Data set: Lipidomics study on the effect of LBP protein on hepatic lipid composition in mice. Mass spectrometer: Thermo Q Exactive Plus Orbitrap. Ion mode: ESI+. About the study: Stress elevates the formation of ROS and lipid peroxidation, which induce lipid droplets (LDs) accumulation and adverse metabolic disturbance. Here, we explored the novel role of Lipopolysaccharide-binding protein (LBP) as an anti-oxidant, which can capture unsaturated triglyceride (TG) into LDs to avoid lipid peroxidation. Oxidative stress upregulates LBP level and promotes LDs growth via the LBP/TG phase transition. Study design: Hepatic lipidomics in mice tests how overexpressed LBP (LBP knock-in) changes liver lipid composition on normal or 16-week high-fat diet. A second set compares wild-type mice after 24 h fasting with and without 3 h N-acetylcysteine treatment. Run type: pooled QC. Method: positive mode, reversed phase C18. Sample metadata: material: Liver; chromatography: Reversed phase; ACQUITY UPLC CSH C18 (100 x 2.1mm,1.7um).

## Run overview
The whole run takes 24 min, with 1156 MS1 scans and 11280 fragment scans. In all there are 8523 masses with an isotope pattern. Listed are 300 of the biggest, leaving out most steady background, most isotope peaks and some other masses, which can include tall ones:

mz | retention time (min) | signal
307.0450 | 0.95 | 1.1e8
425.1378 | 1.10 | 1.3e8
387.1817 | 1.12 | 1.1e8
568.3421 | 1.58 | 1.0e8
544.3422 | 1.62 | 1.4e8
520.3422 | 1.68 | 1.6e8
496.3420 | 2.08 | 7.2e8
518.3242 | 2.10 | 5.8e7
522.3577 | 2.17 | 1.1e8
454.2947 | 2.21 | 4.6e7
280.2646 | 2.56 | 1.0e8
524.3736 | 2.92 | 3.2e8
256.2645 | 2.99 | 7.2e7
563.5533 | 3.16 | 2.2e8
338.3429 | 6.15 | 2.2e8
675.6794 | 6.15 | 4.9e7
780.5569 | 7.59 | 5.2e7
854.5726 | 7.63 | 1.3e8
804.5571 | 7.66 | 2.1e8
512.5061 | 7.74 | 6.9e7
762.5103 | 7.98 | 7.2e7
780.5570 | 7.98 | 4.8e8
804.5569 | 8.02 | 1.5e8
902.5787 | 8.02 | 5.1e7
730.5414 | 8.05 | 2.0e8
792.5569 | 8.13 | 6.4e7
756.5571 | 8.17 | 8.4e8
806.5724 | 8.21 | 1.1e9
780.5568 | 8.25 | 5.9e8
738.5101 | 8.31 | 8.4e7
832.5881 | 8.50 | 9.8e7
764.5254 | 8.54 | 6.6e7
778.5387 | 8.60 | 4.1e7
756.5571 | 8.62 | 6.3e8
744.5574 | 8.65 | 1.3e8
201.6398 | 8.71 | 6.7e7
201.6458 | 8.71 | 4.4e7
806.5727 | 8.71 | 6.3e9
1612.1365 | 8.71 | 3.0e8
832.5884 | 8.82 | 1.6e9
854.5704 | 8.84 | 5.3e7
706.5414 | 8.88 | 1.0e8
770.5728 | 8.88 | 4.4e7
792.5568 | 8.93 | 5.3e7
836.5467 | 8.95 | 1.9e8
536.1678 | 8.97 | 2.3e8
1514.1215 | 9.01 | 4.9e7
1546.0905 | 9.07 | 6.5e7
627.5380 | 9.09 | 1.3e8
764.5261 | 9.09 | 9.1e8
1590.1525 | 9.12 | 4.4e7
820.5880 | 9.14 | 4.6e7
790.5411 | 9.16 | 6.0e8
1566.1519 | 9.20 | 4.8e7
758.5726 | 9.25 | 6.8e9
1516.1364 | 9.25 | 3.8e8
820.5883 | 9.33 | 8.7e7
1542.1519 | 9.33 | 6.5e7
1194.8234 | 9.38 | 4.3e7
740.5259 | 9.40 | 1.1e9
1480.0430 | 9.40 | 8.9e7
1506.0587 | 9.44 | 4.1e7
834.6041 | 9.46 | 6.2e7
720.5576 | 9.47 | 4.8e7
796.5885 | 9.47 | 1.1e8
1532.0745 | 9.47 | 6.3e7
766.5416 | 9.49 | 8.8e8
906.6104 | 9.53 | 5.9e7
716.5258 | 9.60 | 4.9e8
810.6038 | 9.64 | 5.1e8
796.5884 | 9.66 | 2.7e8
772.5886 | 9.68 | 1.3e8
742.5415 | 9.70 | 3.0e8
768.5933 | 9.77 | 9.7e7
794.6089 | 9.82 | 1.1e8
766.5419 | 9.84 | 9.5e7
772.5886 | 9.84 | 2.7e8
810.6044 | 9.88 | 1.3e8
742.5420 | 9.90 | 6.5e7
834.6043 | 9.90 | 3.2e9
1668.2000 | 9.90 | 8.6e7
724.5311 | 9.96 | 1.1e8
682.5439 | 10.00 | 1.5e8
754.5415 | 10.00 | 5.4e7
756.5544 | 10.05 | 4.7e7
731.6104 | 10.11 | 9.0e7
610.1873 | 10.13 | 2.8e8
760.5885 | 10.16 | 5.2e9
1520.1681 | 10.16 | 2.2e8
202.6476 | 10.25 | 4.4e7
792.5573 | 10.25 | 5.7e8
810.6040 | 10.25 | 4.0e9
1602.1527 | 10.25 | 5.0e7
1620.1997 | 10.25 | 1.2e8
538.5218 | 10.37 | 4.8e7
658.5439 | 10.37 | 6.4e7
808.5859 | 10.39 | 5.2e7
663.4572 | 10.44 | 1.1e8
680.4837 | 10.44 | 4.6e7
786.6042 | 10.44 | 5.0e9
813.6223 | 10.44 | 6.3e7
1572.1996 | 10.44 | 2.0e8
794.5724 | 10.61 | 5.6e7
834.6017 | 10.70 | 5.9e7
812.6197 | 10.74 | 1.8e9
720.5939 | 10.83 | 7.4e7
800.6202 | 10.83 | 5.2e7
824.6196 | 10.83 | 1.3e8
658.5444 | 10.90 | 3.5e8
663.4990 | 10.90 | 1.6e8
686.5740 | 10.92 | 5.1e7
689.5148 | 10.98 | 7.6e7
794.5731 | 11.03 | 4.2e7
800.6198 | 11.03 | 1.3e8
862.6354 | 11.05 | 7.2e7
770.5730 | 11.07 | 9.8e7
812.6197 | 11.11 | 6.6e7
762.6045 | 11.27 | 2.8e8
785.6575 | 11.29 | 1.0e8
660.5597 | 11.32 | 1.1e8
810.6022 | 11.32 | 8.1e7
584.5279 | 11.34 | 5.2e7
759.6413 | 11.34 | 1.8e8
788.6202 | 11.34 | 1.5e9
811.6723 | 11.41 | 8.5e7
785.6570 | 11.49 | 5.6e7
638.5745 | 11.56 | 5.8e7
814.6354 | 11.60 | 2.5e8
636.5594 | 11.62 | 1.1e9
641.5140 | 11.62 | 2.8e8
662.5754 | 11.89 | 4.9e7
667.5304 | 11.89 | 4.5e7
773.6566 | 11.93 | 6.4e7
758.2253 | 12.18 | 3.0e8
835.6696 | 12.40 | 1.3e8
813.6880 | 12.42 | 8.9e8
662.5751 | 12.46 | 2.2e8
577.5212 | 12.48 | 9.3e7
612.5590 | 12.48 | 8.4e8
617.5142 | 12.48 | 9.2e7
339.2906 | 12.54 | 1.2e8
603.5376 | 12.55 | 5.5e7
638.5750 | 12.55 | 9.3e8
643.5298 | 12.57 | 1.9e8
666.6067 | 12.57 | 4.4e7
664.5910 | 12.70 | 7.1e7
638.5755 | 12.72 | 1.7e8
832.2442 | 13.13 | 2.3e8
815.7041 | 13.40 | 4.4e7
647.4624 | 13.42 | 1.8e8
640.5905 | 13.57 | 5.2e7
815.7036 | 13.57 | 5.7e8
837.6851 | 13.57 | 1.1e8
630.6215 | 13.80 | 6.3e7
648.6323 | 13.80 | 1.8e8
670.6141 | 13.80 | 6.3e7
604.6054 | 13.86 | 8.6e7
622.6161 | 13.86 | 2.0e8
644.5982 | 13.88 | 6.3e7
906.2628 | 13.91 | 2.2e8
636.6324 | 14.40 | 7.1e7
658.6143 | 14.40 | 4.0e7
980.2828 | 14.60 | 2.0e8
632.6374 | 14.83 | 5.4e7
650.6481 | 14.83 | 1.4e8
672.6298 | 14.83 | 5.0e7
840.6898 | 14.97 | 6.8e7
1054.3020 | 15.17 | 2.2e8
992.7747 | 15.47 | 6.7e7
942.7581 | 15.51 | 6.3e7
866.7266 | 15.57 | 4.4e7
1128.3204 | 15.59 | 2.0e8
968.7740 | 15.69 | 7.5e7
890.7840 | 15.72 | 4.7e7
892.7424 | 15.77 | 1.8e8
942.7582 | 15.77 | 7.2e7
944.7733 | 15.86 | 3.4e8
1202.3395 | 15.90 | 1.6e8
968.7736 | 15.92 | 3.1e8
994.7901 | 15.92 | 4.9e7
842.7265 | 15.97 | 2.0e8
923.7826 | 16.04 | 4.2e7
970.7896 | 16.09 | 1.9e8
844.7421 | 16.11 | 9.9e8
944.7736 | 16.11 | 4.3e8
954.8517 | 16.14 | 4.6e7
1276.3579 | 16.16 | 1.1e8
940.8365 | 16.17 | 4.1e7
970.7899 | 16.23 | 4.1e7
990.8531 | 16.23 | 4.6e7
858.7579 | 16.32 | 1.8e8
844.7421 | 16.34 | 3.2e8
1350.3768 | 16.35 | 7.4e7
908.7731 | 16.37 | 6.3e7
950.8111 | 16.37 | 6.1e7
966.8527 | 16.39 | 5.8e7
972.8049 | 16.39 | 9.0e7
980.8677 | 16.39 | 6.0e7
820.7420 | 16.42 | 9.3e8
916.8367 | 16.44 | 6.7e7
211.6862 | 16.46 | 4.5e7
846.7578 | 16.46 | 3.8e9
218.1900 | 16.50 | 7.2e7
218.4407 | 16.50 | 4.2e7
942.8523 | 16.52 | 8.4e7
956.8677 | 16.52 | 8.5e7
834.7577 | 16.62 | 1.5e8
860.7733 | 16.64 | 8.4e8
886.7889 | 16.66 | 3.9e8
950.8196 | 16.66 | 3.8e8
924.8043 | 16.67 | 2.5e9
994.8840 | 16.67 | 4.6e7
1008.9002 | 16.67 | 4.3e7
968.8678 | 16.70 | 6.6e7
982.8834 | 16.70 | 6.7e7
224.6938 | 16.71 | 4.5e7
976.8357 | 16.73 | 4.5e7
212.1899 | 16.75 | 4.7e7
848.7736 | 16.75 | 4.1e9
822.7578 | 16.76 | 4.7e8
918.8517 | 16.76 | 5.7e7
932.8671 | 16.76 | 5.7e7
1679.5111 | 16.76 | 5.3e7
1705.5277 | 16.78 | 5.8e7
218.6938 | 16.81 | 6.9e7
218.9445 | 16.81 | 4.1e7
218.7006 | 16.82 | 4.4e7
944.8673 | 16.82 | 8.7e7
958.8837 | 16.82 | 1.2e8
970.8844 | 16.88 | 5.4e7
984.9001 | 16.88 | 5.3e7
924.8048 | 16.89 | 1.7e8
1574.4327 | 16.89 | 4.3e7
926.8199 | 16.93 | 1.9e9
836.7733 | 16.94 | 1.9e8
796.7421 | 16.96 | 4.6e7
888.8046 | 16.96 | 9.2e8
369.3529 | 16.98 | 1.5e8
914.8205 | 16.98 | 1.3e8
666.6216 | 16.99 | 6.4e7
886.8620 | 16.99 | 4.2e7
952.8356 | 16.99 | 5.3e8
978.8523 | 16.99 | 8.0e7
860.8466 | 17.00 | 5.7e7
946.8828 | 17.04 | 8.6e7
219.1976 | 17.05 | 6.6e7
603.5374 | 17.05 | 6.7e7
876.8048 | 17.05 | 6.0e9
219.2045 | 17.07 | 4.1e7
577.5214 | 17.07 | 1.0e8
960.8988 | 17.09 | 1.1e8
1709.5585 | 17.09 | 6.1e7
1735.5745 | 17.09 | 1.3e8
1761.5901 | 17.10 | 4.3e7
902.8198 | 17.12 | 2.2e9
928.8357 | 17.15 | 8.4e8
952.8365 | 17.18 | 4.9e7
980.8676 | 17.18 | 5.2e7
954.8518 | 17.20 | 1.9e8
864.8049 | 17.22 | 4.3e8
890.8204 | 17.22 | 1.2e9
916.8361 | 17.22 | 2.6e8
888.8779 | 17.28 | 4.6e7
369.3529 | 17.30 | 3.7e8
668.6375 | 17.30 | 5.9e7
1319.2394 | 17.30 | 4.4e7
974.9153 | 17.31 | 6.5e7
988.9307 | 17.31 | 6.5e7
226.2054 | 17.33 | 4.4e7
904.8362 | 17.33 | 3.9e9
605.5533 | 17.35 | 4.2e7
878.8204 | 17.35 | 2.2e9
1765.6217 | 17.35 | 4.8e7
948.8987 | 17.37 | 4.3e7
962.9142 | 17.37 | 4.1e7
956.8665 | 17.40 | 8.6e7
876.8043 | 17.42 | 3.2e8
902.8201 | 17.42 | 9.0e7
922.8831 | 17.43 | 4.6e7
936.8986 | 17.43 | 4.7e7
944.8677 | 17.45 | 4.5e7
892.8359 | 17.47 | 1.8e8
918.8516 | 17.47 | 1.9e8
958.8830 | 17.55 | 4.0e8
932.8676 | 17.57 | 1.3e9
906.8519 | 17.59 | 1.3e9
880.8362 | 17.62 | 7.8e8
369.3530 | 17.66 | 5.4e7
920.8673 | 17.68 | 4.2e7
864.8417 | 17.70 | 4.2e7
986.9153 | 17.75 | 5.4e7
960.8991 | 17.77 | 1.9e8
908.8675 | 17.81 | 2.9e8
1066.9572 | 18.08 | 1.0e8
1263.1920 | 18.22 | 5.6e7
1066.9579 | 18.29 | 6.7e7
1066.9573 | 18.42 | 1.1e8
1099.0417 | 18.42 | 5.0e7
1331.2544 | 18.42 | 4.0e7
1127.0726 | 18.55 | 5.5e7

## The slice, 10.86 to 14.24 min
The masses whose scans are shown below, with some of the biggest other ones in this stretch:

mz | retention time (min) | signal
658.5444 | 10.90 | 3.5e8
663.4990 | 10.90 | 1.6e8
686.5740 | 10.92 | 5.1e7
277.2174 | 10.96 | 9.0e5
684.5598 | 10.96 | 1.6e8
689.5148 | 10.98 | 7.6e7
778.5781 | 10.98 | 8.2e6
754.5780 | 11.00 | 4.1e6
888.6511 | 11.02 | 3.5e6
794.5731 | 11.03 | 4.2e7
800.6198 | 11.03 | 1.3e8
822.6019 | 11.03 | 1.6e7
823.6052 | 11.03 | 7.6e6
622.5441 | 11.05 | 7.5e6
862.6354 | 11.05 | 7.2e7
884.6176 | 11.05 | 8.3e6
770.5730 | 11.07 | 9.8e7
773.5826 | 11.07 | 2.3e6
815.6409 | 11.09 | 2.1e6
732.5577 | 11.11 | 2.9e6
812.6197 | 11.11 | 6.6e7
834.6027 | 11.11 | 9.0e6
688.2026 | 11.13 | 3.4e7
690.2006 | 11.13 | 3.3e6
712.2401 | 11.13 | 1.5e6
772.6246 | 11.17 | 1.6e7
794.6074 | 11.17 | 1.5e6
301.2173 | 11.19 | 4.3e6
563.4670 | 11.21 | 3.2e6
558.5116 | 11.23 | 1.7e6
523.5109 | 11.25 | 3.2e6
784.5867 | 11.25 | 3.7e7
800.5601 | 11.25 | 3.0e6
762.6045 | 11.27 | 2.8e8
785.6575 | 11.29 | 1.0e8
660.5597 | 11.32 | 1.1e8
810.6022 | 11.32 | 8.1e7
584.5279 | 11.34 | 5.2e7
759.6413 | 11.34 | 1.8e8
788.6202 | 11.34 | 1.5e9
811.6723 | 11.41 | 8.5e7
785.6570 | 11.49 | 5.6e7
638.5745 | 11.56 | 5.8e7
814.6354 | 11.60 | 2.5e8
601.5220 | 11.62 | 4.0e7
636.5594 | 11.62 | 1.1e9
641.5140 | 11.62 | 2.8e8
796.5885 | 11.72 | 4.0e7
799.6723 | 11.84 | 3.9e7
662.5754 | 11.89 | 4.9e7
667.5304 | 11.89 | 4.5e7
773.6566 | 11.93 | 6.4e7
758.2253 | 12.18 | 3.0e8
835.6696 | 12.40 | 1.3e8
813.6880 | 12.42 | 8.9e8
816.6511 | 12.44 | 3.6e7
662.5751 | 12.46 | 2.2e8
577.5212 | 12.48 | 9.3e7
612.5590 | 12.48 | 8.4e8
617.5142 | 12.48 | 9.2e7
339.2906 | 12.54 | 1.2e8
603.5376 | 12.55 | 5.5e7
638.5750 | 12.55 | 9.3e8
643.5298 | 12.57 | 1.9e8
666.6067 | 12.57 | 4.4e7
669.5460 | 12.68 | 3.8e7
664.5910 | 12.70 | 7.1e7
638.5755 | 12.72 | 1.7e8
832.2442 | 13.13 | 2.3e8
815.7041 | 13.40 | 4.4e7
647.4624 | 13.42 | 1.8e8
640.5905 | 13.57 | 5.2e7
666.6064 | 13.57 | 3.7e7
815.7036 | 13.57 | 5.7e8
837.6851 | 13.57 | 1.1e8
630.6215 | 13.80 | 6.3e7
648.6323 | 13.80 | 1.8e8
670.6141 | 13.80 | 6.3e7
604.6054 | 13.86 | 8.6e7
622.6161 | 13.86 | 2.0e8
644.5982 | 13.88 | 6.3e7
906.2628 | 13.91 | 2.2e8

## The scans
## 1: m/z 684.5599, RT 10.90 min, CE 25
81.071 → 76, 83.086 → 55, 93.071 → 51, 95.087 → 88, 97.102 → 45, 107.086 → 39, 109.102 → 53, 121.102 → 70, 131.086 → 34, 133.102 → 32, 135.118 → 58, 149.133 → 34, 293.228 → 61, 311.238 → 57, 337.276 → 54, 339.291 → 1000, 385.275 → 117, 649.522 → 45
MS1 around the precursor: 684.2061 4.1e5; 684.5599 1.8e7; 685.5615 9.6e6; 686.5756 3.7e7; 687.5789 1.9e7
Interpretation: Level 3: DG 18:1_22:6 | C43H70O5 | [M+NH4]+.
Peak formulas, by exact mass: 81.071: C6H9+; 83.086: C6H11+; 93.071: C7H9+; 95.087: C7H11+; 97.102: C7H13+; 109.102: C8H13+; 135.118: C10H15+; 337.276: C21H37O3+; 385.275: C25H37O3+; 649.522: C43H69O4+ loss of H2O + NH3

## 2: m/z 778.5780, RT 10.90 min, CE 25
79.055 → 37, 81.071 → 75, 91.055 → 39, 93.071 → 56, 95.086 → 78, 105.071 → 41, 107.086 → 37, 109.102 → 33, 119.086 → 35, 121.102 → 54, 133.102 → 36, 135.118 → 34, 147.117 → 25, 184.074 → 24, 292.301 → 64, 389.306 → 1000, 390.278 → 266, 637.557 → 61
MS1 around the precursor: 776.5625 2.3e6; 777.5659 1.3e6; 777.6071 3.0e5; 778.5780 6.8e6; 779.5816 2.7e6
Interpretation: Composition C45H81NO7P+; not identified further.

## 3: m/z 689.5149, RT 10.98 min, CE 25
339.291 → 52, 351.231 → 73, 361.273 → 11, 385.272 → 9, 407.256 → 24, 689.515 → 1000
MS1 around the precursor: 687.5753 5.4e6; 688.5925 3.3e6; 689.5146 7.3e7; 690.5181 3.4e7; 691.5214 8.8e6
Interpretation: Elutes with scan 1, and the two masses fit one molecule, C43H70O5, as [M+NH4]+ there and [M+Na]+ here. The ion is then C43H70NaO5+.
Peak formulas, by exact mass: 339.291: C19H40NaO3+; 351.231: C22H32NaO2+; 361.273: C21H38NaO3+; 689.515: precursor

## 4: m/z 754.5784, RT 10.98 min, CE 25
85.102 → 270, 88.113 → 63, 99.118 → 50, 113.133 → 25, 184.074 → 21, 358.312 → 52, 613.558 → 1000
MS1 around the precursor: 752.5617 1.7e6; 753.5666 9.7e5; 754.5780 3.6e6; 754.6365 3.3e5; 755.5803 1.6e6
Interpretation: Composition C43H81NO7P+; not identified further. Likely class: Glycerophospholipids.
Peak formulas, by exact mass: 85.102: C6H13+; 88.113: C5H14N+; 99.118: C7H15+; 358.312: C24H40NO+; 613.558: C41H73O3+

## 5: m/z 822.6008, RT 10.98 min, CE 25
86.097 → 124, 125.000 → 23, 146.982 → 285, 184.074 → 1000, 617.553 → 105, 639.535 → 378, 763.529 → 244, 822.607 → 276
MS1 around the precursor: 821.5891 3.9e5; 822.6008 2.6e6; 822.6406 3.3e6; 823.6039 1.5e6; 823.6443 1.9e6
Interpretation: Composition C45H86NNaO8P+; not identified further. Likely class: Glycerophospholipids. Another ion of the same compound would help confirm this.
Peak formulas, by exact mass: 86.097: C5H12N+; 146.982: C2H5NaO4P+; 763.529: C42H77NaO8P+ loss of C3H9N; 822.607: precursor

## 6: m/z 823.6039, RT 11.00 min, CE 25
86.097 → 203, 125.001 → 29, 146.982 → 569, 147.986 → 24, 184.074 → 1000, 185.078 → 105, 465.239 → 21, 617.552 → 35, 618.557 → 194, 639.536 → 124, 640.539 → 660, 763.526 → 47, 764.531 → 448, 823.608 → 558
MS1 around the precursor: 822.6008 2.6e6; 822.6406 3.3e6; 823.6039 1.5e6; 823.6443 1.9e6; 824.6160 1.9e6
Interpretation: Likely the lipid PE 42:5 (C47H84NO8P, [M+H]+). What was isolated is the M+1 isotope of that ion. The spectrum may be mixed.

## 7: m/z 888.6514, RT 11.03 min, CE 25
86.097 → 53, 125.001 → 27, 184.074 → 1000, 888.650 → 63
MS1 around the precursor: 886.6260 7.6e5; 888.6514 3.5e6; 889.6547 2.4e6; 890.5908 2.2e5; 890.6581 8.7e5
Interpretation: [M+H]+ of PC 44:7, C52H90NO8P.
Peak formulas, by exact mass: 86.097: C5H12N+; 184.074: C5H15NO4P+; 888.650: precursor

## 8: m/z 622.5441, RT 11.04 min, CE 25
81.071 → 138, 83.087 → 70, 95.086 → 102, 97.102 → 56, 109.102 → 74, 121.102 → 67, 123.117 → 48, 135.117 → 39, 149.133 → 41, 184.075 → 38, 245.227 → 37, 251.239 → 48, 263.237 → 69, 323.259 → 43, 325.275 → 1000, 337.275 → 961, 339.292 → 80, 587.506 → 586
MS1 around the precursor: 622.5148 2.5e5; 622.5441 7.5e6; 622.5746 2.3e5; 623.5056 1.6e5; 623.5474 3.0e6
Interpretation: The fragments point to diacylglycerol: DG 17:1_18:2, C38H68O5, [M+NH4]+.
Peak formulas, by exact mass: 81.071: C6H9+; 83.087: C6H11+; 95.086: C7H11+; 97.102: C7H13+; 109.102: C8H13+; 123.117: C9H15+; 149.133: C11H17+; 251.239: C17H31O+; 339.292: C21H39O3+; 587.506: C38H67O4+ loss of H2O + NH3

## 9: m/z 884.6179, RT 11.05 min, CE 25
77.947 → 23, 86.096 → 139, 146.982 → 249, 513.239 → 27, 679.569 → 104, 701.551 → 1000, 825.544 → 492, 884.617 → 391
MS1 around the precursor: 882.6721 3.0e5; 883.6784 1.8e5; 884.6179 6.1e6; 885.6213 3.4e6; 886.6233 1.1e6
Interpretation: Ion C50H88NNaO8P+, likely [M+Na]+ of C50H88NO8P; structure open. Likely class: Glycerophospholipids.
Peak formulas, by exact mass: 86.096: C5H12N+; 146.982: C2H5NaO4P+; 884.617: precursor

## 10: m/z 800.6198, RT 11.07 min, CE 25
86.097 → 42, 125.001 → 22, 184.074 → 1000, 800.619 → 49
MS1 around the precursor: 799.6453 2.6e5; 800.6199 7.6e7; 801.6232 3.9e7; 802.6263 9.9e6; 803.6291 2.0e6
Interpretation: Ion C45H87NO8P+, likely [M+H]+ of C45H86NO8P; structure open. Likely class: Glycerophospholipids.
Peak formulas, by exact mass: 86.097: C5H12N+; 184.074: C5H15NO4P+; 800.619: precursor

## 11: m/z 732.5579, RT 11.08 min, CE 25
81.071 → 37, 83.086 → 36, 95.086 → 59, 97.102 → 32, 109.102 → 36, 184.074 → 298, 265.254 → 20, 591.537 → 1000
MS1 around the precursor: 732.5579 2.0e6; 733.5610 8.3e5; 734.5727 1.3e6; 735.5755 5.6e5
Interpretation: Composition C40H79NO8P+; not identified further. Likely class: Glycerophospholipids.
Peak formulas, by exact mass: 95.086: C7H11+; 184.074: C5H15NO4P+; 591.537: C38H71O4+

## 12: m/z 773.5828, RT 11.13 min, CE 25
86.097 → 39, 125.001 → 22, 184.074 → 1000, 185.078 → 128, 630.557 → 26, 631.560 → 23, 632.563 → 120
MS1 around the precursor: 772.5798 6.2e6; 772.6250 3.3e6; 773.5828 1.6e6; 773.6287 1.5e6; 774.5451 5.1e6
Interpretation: Ion formula probably C42H82N2O8P+. Another ion of the same compound would help confirm this.
Peak formulas, by exact mass: 184.074: C5H15NO4P+

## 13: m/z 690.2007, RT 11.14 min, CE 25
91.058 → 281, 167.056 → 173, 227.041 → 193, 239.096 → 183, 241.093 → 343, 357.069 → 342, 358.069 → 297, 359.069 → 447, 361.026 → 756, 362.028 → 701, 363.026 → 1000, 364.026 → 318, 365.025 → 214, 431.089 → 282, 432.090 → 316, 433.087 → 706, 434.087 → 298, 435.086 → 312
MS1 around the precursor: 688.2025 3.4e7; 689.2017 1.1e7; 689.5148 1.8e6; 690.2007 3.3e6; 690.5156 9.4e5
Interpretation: Unassigned.

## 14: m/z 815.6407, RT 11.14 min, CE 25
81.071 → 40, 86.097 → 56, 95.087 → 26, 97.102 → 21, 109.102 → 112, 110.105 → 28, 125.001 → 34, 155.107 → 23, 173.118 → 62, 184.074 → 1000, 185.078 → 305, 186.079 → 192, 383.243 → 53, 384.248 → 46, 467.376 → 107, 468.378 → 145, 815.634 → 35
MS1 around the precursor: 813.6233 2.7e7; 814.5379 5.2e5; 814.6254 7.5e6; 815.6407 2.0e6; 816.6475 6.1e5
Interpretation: Small ions: 109.102 C8H13+, 86.097 C5H12N+.

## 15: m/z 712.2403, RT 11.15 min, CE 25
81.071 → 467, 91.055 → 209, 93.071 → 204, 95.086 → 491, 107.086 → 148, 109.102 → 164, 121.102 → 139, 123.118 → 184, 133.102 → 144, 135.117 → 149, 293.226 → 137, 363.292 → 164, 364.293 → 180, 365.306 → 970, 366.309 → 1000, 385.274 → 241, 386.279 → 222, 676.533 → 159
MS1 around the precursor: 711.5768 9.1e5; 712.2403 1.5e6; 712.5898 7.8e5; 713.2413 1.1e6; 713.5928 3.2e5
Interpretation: Small ions: 133.102 C10H13+, 123.118 C9H15+, 109.102 C8H13+, 107.086 C8H11+, 95.086 C7H11+, 93.071 C7H9+, 91.055 C7H7+, 81.071 C6H9+. Possible markers: 91.055 (benzyl or tropylium).

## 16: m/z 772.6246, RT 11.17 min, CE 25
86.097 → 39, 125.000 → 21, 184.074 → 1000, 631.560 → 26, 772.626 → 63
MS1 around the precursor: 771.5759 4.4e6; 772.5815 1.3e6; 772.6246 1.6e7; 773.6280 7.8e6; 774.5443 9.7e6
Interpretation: [M+H]+ of PC O-36:2, C44H86NO7P.
Peak formulas, by exact mass: 184.074: C5H15NO4P+; 772.626: precursor

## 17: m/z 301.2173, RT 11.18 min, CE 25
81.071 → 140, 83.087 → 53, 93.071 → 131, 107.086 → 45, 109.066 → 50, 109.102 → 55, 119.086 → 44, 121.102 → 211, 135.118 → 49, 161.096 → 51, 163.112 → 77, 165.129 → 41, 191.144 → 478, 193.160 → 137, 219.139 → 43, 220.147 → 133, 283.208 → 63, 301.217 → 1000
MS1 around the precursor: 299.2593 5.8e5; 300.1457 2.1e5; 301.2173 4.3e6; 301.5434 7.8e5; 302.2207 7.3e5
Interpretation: Composition C20H29O2+; not identified further.
Peak formulas, by exact mass: 81.071: C6H9+; 83.087: C6H11+; 93.071: C7H9+; 107.086: C8H11+; 109.066: C7H9O+; 109.102: C8H13+; 119.086: C9H11+; 135.118: C10H15+; 163.112: C11H15O+; 165.129: C11H17O+; 191.144: C13H19O+; 193.160: C13H21O+; 219.139: C14H19O2+ loss of C6H10; 220.147: C14H20O2+•; 283.208: C20H27O+ loss of H2O; 301.217: precursor

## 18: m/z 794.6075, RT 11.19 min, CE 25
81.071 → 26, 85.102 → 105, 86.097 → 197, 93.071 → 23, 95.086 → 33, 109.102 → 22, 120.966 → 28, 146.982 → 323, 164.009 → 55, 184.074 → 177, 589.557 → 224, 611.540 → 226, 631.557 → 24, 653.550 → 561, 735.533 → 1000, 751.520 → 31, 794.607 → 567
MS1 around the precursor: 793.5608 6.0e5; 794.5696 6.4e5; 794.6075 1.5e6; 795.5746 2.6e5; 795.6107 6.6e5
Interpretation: Elutes with scan 16, and together they fit one molecule, C44H86NO7P, as [M+H]+ there and [M+Na]+ here. That would make the ion C44H86NNaO7P+.
Peak formulas, by exact mass: 85.102: C6H13+; 86.097: C5H12N+; 146.982: C2H5NaO4P+; 164.009: C2H8NNaO4P+; 589.557: C37H74NaO3+; 611.540: C39H72NaO3+; 794.607: precursor

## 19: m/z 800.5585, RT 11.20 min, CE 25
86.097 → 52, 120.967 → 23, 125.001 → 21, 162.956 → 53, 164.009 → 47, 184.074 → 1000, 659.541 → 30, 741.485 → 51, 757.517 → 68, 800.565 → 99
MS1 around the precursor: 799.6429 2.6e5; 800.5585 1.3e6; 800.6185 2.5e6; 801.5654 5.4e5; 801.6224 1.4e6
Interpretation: Composition C45H80NNaO7P+; not identified further. Likely class: Glycerophospholipids. Another ion of the same compound would help confirm this.
Peak formulas, by exact mass: 86.097: C5H12N+; 164.009: C2H8NNaO4P+; 800.565: precursor

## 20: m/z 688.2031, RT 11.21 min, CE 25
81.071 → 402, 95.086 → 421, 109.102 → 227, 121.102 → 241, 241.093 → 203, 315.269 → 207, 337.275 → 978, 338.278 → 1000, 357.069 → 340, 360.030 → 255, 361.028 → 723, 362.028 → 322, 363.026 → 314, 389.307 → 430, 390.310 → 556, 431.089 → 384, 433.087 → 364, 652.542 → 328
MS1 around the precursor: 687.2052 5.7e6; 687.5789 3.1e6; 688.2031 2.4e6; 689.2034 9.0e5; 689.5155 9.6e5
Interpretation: Small ions: 109.102 C8H13+, 95.086 C7H11+, 81.071 C6H9+.

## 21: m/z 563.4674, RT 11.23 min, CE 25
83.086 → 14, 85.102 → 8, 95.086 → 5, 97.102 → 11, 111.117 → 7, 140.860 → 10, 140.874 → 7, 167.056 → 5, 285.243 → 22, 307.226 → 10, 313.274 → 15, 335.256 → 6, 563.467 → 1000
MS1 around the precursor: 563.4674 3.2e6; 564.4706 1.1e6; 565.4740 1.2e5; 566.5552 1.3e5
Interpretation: Ion formula probably C33H64NaO5+.

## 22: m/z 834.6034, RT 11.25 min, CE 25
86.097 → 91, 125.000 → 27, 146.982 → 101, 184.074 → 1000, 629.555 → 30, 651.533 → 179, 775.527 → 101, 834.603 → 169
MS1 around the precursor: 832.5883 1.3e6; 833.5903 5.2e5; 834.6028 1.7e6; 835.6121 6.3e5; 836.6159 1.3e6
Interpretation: [M+H]+ of PC 40:6, C48H84NO8P.
Peak formulas, by exact mass: 86.097: C5H12N+; 184.074: C5H15NO4P+; 834.603: precursor

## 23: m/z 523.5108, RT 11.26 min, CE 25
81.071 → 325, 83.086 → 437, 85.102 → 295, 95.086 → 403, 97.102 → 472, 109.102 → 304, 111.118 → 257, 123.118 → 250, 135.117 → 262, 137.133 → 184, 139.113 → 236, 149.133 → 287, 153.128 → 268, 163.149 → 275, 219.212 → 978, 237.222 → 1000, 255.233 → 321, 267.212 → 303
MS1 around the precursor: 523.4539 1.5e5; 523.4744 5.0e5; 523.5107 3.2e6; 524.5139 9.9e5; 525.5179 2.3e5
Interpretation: Best formula C34H66O3 as [M+H]+; not identified further.
Peak formulas, by exact mass: 81.071: C6H9+; 83.086: C6H11+; 85.102: C6H13+; 95.086: C7H11+; 97.102: C7H13+; 109.102: C8H13+; 111.118: C8H15+; 123.118: C9H15+; 135.117: C10H15+; 137.133: C10H17+; 139.113: C9H15O+; 149.133: C11H17+; 153.128: C10H17O+; 163.149: C12H19+; 219.212: C16H27+; 237.222: C16H29O+; 255.233: C16H31O2+

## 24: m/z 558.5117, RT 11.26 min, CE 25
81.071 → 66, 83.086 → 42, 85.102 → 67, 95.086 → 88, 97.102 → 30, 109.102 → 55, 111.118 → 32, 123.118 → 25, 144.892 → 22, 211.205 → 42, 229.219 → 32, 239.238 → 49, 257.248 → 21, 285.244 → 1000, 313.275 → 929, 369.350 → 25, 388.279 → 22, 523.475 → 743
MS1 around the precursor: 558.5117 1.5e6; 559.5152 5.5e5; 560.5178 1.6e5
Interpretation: [M+NH4]+ of DG 14:0_16:0, C33H64O5 (rule-based lipid annotation).
Peak formulas, by exact mass: 81.071: C6H9+; 83.086: C6H11+; 85.102: C6H13+; 95.086: C7H11+; 109.102: C8H13+; 239.238: C16H31O+; 285.244: C17H33O3+; 523.475: C33H63O4+ loss of H2O + NH3

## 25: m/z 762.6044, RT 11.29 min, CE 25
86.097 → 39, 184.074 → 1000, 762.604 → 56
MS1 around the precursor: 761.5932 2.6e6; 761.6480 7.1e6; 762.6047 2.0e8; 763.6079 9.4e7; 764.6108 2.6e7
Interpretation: [M+H]+ of PC 34:0, C42H84NO8P.
Peak formulas, by exact mass: 184.074: C5H15NO4P+; 762.604: precursor

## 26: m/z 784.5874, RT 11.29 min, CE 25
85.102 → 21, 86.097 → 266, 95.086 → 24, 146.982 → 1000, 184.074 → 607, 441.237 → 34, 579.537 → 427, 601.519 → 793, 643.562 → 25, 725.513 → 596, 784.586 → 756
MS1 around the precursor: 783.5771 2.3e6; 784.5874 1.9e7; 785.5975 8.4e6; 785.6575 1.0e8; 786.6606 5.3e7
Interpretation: Comes out with scan 25, and the two masses fit one molecule, C42H84NO8P, as [M+H]+ there and [M+Na]+ here. The ion is then C42H84NNaO8P+.
Peak formulas, by exact mass: 86.097: C5H12N+; 146.982: C2H5NaO4P+; 601.519: C37H70NaO4+; 725.513: C39H75NaO8P+ loss of C3H9N; 784.586: precursor

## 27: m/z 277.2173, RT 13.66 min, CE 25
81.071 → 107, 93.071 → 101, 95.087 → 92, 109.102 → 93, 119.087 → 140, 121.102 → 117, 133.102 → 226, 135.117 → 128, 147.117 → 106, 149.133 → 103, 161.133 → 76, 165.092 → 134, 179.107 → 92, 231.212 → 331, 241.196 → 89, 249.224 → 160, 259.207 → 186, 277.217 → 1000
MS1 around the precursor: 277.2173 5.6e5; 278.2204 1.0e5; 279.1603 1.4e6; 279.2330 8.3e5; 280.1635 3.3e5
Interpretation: Composition C18H29O2+; not identified further.
Peak formulas, by exact mass: 81.071: C6H9+; 93.071: C7H9+; 95.087: C7H11+; 109.102: C8H13+; 119.087: C9H11+; 133.102: C10H13+; 135.117: C10H15+; 147.117: C11H15+; 149.133: C11H17+; 161.133: C12H17+; 165.092: C10H13O2+; 179.107: C11H15O2+ loss of C7H14; 231.212: C17H27+ loss of CH2O2; 241.196: C18H25+ loss of 2 H2O; 249.224: C17H29O+ loss of CO; 259.207: C18H27O+ loss of H2O; 277.217: precursor

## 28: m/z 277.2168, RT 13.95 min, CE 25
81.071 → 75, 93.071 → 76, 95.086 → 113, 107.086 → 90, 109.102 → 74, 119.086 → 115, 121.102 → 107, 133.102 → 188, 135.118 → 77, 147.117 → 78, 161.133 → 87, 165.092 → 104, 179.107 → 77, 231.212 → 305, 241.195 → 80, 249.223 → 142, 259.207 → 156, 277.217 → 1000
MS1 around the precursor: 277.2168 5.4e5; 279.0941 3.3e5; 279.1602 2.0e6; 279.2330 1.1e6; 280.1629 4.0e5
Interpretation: Composition C18H29O2+; not identified further.
Peak formulas, by exact mass: 81.071: C6H9+; 93.071: C7H9+; 95.086: C7H11+; 107.086: C8H11+; 109.102: C8H13+; 119.086: C9H11+; 133.102: C10H13+; 135.118: C10H15+; 147.117: C11H15+; 165.092: C10H13O2+; 249.223: C17H29O+ loss of CO; 277.217: precursor

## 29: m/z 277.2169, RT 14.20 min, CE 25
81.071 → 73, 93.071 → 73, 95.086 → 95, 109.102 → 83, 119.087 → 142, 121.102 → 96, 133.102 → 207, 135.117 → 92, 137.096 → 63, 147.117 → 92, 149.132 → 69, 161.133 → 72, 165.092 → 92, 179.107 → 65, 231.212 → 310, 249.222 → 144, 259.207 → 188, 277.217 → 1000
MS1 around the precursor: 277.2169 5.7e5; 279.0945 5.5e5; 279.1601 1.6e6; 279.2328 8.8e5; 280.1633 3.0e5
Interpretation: Composition C18H29O2+; not identified further.
Peak formulas, by exact mass: 81.071: C6H9+; 93.071: C7H9+; 95.086: C7H11+; 109.102: C8H13+; 119.087: C9H11+; 133.102: C10H13+; 135.117: C10H15+; 137.096: C9H13O+; 161.133: C12H17+; 165.092: C10H13O2+; 231.212: C17H27+ loss of CH2O2; 259.207: C18H27O+ loss of H2O; 277.217: precursor

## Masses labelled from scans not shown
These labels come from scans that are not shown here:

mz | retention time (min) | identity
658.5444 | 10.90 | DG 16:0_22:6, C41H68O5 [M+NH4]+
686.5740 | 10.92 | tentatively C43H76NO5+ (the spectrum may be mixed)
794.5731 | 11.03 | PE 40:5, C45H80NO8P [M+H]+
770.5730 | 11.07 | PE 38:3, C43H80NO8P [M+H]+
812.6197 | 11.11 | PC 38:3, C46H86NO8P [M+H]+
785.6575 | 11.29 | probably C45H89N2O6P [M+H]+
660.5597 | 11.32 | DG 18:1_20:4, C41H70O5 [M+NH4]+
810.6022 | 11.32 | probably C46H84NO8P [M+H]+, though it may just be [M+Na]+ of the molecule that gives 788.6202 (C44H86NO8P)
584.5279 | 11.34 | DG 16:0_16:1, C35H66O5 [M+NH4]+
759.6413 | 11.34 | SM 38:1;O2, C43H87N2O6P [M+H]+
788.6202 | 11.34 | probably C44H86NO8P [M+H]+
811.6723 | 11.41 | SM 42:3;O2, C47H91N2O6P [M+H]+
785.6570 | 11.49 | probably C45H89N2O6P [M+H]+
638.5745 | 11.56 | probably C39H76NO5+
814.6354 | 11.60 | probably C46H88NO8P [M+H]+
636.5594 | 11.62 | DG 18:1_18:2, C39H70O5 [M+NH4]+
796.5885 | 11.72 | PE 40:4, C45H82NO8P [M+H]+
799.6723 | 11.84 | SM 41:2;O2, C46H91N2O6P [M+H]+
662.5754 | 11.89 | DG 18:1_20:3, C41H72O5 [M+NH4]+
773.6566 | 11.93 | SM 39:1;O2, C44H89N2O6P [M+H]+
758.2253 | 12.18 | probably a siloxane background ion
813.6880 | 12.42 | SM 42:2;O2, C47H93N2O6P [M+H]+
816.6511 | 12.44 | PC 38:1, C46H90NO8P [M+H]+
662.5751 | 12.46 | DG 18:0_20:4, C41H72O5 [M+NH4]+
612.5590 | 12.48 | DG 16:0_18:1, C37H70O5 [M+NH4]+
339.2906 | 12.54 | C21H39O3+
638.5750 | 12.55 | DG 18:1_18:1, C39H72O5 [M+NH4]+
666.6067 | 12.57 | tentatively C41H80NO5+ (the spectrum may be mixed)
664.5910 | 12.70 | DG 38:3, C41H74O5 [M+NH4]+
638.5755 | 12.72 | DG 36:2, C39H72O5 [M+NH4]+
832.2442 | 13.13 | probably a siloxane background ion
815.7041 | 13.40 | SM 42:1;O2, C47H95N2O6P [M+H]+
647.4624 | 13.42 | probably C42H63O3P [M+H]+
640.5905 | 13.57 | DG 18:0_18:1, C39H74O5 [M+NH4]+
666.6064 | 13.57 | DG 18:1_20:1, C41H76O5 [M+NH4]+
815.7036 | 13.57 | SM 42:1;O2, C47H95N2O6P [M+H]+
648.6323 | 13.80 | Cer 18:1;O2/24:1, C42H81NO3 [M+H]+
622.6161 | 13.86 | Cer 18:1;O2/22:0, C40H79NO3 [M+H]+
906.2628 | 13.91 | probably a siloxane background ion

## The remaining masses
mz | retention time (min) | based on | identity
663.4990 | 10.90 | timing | probably [M+Na]+ of the molecule that gives 658.5444 (DG 16:0_22:6)
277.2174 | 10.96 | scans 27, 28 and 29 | C18H29O2+
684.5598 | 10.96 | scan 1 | DG 18:1_22:6, C43H70O5 [M+NH4]+
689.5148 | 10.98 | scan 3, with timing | probably [M+Na]+ of the molecule that gives 684.5598 (DG 18:1_22:6)
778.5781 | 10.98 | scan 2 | probably C45H81NO7P+
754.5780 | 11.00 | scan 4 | C43H81NO7P+
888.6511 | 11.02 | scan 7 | PC 44:7, C52H90NO8P [M+H]+
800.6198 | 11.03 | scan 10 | probably C45H86NO8P [M+H]+
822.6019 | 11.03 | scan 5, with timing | probably [M+Na]+ of the molecule that gives 800.6198 (C45H86NO8P)
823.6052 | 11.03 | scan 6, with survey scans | probably an isotope peak of 822.6019
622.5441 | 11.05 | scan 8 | DG 17:1_18:2, C38H68O5 [M+NH4]+
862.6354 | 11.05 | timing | probably [M+H]+ of the molecule that gives 884.6176 (C50H88NO8P)
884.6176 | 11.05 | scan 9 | probably C50H88NO8P [M+Na]+
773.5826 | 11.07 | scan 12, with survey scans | probably an isotope peak of 770.5730, and not the ion that its scan alone suggests
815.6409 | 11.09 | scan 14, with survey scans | probably an isotope peak of 814.6358
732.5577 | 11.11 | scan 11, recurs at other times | C40H79NO8P+ (perhaps background, or a peak's tail)
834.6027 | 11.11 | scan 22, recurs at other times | PC 40:6, C48H84NO8P [M+H]+ (perhaps background, or a peak's tail)
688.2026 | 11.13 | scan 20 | not assigned
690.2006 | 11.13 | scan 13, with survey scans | probably an isotope peak of 688.2026
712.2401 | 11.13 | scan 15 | not assigned
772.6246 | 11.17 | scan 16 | PC O-36:2, C44H86NO7P [M+H]+
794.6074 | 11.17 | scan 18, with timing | probably [M+Na]+ of the molecule that gives 772.6246 (PC O-36:2)
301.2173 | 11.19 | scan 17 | C20H29O2+
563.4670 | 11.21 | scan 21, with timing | probably [M+Na]+ of the molecule that gives 558.5116 (DG 14:0_16:0)
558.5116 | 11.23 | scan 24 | DG 14:0_16:0, C33H64O5 [M+NH4]+
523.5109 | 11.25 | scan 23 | probably C34H66O3 [M+H]+
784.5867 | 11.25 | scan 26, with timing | probably [M+Na]+ of the molecule that gives 762.6045 (PC 34:0)
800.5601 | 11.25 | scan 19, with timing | probably C45H80NNaO7P+, though it may just be [M+K]+ of the molecule that gives 762.6045 (PC 34:0)
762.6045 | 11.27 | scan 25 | PC 34:0, C42H84NO8P [M+H]+
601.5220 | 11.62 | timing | probably [M+H-H2O]+ of the molecule that gives 636.5594 (DG 18:1_18:2)
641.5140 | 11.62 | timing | probably [M+Na]+ of the molecule that gives 636.5594 (DG 18:1_18:2)
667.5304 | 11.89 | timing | probably [M+Na]+ of the molecule that gives 662.5754 (DG 18:1_20:3)
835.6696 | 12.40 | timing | probably [M+Na]+ of the molecule that gives 813.6880 (SM 42:2;O2)
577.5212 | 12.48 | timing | probably [M+H-H2O]+ of the molecule that gives 612.5590 (DG 16:0_18:1)
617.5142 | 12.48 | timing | probably [M+Na]+ of the molecule that gives 612.5590 (DG 16:0_18:1)
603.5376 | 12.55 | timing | probably [M+H-H2O]+ of the molecule that gives 638.5750 (DG 18:1_18:1)
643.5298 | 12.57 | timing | probably [M+Na]+ of the molecule that gives 638.5750 (DG 18:1_18:1)
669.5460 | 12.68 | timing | probably [M+Na]+ of the molecule that gives 664.5910 (DG 38:3)
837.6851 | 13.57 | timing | probably [M+Na]+ of the molecule that gives 815.7036 (SM 42:1;O2)
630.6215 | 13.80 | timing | probably [M+H-H2O]+ of the molecule that gives 648.6323 (Cer 18:1;O2/24:1)
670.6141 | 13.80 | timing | probably [M+Na]+ of the molecule that gives 648.6323 (Cer 18:1;O2/24:1)
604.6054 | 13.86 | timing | probably [M+H-H2O]+ of the molecule that gives 622.6161 (Cer 18:1;O2/22:0)
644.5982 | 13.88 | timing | probably [M+Na]+ of the molecule that gives 622.6161 (Cer 18:1;O2/22:0)

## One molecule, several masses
- At 10.90 min, 2 masses probably come from one molecule, DG 16:0_22:6 (C41H68O5): 658.5444 [M+NH4]+ and 663.4990 [M+Na]+.
- At 10.96 min, 2 masses probably come from one molecule, DG 18:1_22:6 (C43H70O5): 684.5598 [M+NH4]+ and 689.5148 [M+Na]+.
- At 11.03 min, 2 masses probably come from one molecule, C45H86NO8P: 800.6198 [M+H]+ and 822.6019 [M+Na]+.
- At 11.05 min, 2 masses probably come from one molecule, C50H88NO8P: 884.6176 [M+Na]+ and 862.6354 [M+H]+.
- At 11.17 min, 2 masses probably come from one molecule, PC O-36:2 (C44H86NO7P): 772.6246 [M+H]+ and 794.6074 [M+Na]+.
- At 11.23 min, 2 masses probably come from one molecule, DG 14:0_16:0 (C33H64O5): 558.5116 [M+NH4]+ and 563.4670 [M+Na]+.
- At 11.27 min, 2 masses probably come from one molecule, PC 34:0 (C42H84NO8P): 762.6045 [M+H]+ and 784.5867 [M+Na]+.
- At 11.62 min, 3 masses probably come from one molecule, DG 18:1_18:2 (C39H70O5): 636.5594 [M+NH4]+, 641.5140 [M+Na]+ and 601.5220 [M+H-H2O]+.
- At 11.89 min, 2 masses probably come from one molecule, DG 18:1_20:3 (C41H72O5): 662.5754 [M+NH4]+ and 667.5304 [M+Na]+.
- At 12.42 min, 2 masses probably come from one molecule, SM 42:2;O2 (C47H93N2O6P): 813.6880 [M+H]+ and 835.6696 [M+Na]+.
- At 12.48 min, 3 masses probably come from one molecule, DG 16:0_18:1 (C37H70O5): 612.5590 [M+NH4]+, 617.5142 [M+Na]+ and 577.5212 [M+H-H2O]+.
- At 12.55 min, 3 masses probably come from one molecule, DG 18:1_18:1 (C39H72O5): 638.5750 [M+NH4]+, 643.5298 [M+Na]+ and 603.5376 [M+H-H2O]+.
- At 12.70 min, 2 masses probably come from one molecule, DG 38:3 (C41H74O5): 664.5910 [M+NH4]+ and 669.5460 [M+Na]+.
- At 13.57 min, 2 masses probably come from one molecule, SM 42:1;O2 (C47H95N2O6P): 815.7036 [M+H]+ and 837.6851 [M+Na]+.
- At 13.80 min, 3 masses probably come from one molecule, Cer 18:1;O2/24:1 (C42H81NO3): 648.6323 [M+H]+, 670.6141 [M+Na]+ and 630.6215 [M+H-H2O]+.
- At 13.86 min, 3 masses probably come from one molecule, Cer 18:1;O2/22:0 (C40H79NO3): 622.6161 [M+H]+, 644.5982 [M+Na]+ and 604.6054 [M+H-H2O]+.